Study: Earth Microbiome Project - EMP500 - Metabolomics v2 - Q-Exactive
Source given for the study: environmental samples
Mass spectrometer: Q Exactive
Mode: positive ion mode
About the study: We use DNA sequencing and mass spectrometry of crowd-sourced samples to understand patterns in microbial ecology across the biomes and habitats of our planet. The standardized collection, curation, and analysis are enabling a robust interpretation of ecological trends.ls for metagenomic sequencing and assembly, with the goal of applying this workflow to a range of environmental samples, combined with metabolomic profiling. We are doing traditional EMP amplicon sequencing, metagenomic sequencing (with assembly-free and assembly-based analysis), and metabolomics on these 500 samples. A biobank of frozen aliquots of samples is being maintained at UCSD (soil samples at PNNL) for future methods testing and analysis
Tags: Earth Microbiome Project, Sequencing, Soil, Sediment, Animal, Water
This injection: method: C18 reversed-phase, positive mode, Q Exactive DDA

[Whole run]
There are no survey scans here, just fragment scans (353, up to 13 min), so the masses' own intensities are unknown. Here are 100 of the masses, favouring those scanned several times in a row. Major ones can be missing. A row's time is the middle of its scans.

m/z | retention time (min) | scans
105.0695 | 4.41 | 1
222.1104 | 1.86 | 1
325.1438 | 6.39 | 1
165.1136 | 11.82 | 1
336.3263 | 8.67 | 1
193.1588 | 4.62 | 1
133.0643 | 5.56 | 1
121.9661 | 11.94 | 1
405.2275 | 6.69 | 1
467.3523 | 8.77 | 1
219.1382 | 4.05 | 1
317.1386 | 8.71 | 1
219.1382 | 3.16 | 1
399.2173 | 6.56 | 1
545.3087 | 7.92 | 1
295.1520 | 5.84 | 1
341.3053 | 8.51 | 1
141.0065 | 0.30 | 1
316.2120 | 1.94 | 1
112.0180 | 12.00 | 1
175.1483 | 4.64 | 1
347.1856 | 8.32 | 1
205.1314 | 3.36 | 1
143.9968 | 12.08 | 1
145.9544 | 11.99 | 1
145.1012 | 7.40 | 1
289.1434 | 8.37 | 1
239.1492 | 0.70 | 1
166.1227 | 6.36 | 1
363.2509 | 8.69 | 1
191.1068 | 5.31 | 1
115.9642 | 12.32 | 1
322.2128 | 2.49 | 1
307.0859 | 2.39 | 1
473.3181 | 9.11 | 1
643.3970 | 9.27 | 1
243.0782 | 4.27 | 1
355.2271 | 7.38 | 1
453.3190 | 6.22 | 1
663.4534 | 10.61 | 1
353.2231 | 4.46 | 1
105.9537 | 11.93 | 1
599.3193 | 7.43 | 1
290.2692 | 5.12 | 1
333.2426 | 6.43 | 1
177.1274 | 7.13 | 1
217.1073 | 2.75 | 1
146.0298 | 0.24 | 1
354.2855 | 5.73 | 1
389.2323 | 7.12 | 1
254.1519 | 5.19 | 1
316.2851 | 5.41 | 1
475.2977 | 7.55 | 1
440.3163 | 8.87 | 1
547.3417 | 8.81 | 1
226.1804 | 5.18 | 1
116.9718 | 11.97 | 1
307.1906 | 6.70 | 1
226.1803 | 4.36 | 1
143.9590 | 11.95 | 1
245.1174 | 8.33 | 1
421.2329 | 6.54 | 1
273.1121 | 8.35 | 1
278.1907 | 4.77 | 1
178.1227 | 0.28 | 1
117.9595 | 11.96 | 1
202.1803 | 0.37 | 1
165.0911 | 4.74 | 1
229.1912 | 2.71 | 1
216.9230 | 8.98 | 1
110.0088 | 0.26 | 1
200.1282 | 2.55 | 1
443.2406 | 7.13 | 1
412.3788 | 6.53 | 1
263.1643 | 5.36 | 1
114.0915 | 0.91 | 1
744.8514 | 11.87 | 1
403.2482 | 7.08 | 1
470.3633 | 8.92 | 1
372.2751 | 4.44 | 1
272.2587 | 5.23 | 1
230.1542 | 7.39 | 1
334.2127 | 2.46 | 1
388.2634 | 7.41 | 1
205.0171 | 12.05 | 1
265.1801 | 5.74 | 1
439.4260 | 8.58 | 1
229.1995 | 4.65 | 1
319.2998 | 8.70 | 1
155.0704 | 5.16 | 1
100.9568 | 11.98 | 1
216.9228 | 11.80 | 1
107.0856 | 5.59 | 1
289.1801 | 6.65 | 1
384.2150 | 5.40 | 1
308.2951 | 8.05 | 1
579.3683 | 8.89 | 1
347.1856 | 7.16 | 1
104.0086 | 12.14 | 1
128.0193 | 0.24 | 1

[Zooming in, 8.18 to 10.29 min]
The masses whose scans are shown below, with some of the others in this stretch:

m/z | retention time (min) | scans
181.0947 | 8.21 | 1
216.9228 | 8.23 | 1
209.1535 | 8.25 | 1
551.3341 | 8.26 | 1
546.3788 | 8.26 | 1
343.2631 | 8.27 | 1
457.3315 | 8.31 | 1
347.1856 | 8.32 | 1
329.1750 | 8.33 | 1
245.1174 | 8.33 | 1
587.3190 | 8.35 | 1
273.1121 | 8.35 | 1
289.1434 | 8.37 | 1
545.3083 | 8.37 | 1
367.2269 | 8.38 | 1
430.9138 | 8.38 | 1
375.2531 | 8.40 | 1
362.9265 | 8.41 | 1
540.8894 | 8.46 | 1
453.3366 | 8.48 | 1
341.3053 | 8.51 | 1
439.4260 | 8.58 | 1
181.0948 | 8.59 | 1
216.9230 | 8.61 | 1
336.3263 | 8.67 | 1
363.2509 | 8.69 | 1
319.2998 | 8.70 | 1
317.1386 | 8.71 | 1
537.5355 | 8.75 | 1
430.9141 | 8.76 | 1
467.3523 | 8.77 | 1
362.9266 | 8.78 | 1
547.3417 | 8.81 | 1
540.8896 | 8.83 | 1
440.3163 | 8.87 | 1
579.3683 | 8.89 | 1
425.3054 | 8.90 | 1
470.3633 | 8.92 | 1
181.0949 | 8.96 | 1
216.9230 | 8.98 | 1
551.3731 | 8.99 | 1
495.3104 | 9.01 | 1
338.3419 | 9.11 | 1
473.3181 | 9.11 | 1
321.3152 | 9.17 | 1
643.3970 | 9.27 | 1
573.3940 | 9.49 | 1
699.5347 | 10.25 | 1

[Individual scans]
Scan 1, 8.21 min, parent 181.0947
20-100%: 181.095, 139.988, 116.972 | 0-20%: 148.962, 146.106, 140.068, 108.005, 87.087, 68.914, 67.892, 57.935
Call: Best ion formula, uncertain: C7H14N2NaO2+. Much of the strong signal is not assigned to this ion.

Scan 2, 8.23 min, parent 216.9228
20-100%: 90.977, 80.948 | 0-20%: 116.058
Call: Reads as salt cluster ion (C2O2ClF3Na3+). This scan alone may not settle the call. Confidence 0.95.

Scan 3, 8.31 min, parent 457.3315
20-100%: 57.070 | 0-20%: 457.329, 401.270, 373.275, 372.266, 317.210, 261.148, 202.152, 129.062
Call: The ion is C29H45O4+. This scan alone may not settle the call. Confidence 0.97.
Assigned peaks: 457.329 precursor; 373.275 C24H37O3+ (C5H8O lost); 372.266 C24H36O3+•; 57.070 C4H9+

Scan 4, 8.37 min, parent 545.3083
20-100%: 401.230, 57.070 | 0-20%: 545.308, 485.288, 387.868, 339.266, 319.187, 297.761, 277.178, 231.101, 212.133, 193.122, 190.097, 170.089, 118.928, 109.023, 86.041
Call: C29H46NaO8+; most likely C29H46O8 as [M+Na]+. No structure assigned. Confidence 0.86.
Assigned peaks: 545.308 precursor; 485.288 C27H42NaO6+ (C2H4O2 lost); 401.230 C22H34NaO5+; 339.266 C22H36NaO+; 277.178 C15H26NaO3+; 193.122 C12H17O2+; 57.070 C4H9+

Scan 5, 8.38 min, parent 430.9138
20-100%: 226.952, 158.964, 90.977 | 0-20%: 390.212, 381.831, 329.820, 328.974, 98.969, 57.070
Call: Reads as salt cluster ion. Confidence 0.84.

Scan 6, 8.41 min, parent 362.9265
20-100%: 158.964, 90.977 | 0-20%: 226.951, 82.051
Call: Reads as salt cluster ion. Confidence 0.94.

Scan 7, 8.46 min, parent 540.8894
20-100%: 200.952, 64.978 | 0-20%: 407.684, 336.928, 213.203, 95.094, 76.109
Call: Reads as inorganic or metal-containing ion. Confidence 0.80.

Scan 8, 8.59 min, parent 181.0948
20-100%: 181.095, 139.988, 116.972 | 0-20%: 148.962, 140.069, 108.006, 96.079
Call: Best ion formula, uncertain: C7H14N2NaO2+.

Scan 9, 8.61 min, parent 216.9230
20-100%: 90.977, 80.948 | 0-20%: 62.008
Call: Reads as salt cluster ion (C2H2O4ClNa4+). This scan alone may not settle the call. Confidence 0.95.

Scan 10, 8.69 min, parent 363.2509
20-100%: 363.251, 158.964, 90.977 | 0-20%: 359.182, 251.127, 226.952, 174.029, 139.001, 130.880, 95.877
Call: The ion is C20H36NaO4+. Much of the strong signal is not assigned to this ion.

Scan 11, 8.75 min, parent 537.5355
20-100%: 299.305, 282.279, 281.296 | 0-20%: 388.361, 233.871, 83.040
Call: Likely N-[2-(hexadecanoylamino)ethyl]hexadecanamide, CCCCCCCCCCCCCCCC(=O)NCCNC(=O)CCCCCCCCCCCCCCC or a close isomer (C34H68N2O2, [M+H]+). Confidence 0.72.
Assigned peaks: 282.279 C18H36NO+; 281.296 C18H37N2+

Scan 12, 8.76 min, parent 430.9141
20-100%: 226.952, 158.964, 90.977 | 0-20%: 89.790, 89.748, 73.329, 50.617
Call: Reads as salt cluster ion. Confidence 0.84.

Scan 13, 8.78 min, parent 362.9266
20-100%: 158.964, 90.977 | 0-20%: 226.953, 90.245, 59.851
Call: Reads as salt cluster ion. Confidence 0.94.

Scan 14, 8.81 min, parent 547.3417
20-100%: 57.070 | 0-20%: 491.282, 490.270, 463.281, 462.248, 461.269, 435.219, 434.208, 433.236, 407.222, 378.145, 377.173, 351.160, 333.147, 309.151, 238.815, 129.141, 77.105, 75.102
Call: Best ion formula, uncertain: C33H48NaO5+. This ion alone may not settle the call. Confidence 0.56.
Assigned peaks: 490.270 C29H39NaO5+•; 433.236 C26H34NaO4+; 407.222 C26H31O4+; 377.173 C22H26NaO4+; 351.160 C22H23O4+; 57.070 C4H9+

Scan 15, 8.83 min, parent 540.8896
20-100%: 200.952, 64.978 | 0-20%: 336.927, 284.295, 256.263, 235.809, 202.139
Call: Reads as inorganic or metal-containing ion. Confidence 0.80.

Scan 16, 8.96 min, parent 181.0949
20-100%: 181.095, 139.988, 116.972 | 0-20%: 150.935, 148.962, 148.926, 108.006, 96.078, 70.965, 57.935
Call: Best ion formula, uncertain: C7H14N2NaO2+.

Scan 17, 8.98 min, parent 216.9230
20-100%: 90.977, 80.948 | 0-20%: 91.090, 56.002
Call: Reads as inorganic or metal-containing ion. Confidence 0.65.

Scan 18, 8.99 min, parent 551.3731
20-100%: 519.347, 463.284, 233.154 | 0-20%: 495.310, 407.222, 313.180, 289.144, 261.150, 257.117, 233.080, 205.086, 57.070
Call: C35H51O5+; most likely C35H50O5 as [M+H]+. No structure assigned. Confidence 0.71.
Assigned peaks: 519.347 C34H47O4+ (CH4O lost); 495.310 C31H43O5+ (C4H8 lost); 463.284 C30H39O4+ (C5H12O lost); 407.222 C26H31O4+; 313.180 C20H25O3+; 289.144 C17H21O4+; 257.117 C16H17O3+; 233.154 C15H21O2+; 57.070 C4H9+

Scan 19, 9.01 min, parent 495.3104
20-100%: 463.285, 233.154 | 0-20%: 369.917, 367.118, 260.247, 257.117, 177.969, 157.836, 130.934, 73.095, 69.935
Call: C31H43O5+; most likely C31H42O5 as [M+H]+. No structure assigned. Confidence 0.76.
Assigned peaks: 463.285 C30H39O4+ (CH4O lost); 257.117 C16H17O3+; 233.154 C15H21O2+

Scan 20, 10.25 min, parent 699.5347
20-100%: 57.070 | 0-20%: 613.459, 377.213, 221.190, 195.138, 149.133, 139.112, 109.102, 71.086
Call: Small ions: 149.133 C11H17+, 139.112 C9H15O+, 71.086 C5H11+, 57.070 C4H9+. Tentative formulas, best first: C40H76O7P+, score 0.13. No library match.

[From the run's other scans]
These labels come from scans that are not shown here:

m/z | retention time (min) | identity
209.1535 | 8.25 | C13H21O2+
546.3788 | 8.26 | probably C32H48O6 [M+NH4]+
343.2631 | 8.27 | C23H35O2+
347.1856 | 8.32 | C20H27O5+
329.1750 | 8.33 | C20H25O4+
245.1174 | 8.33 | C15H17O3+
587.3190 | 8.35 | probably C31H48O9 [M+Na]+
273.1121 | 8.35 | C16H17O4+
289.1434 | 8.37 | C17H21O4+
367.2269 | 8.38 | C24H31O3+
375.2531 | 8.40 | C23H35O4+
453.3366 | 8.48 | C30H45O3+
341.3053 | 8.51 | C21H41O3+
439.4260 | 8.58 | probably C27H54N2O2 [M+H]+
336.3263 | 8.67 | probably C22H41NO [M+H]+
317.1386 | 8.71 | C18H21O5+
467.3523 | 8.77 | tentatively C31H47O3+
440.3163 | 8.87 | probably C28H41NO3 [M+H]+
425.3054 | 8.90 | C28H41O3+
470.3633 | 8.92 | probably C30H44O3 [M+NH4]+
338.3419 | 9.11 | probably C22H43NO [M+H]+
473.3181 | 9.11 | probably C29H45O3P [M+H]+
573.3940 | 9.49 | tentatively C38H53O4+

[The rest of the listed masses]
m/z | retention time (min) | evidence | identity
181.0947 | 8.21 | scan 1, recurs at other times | tentatively C7H14N2NaO2+ (the spectrum may be mixed) (perhaps background, or a peak's tail)
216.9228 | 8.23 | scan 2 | probably a salt cluster ion
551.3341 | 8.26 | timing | probably [M+Na]+ of the molecule that gives 546.3788 (C32H48O6)
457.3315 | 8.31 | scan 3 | probably C29H45O4+
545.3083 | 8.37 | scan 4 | probably C29H46O8 [M+Na]+
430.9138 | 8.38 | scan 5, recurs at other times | probably a salt cluster ion (perhaps background, or a peak's tail)
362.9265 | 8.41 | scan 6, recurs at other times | probably a salt cluster ion (perhaps background, or a peak's tail)
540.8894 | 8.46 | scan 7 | probably an inorganic or metal-containing ion
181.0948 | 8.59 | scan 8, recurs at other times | tentatively C7H14N2NaO2+ (perhaps background, or a peak's tail)
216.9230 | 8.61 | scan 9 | probably a salt cluster ion
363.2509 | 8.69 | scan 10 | probably C20H36NaO4+ (the spectrum may be mixed)
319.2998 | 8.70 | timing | probably [M+H-NH3]+ of the molecule that gives 336.3263 (C22H41NO)
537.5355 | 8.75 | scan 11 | likely N-[2-(hexadecanoylamino)ethyl]hexadecanamide or an isomer, C34H68N2O2 [M+H]+, usually a lab contaminant
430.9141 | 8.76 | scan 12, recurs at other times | probably a salt cluster ion (perhaps background, or a peak's tail)
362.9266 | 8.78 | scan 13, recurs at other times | probably a salt cluster ion (perhaps background, or a peak's tail)
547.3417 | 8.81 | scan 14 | tentatively C33H48NaO5+
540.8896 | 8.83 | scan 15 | probably an inorganic or metal-containing ion
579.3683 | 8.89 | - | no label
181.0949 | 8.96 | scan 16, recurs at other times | tentatively C7H14N2NaO2+ (perhaps background, or a peak's tail)
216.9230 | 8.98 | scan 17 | probably an inorganic or metal-containing ion
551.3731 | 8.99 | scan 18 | probably C35H50O5 [M+H]+
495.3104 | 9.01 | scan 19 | probably C31H42O5 [M+H]+
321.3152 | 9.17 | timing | probably [M+H-NH3]+ of the molecule that gives 338.3419 (C22H43NO)
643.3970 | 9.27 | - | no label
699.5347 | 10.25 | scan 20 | no label

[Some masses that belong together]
- At 8.26 min, 2 masses probably come from one molecule, C32H48O6: 546.3788 [M+NH4]+ and 551.3341 [M+Na]+.
- At 8.67 min, 2 masses probably come from one molecule, C22H41NO: 336.3263 [M+H]+ and 319.2998 [M+H-NH3]+.
- At 9.11 min, 2 masses probably come from one molecule, C22H43NO: 338.3419 [M+H]+ and 321.3152 [M+H-NH3]+.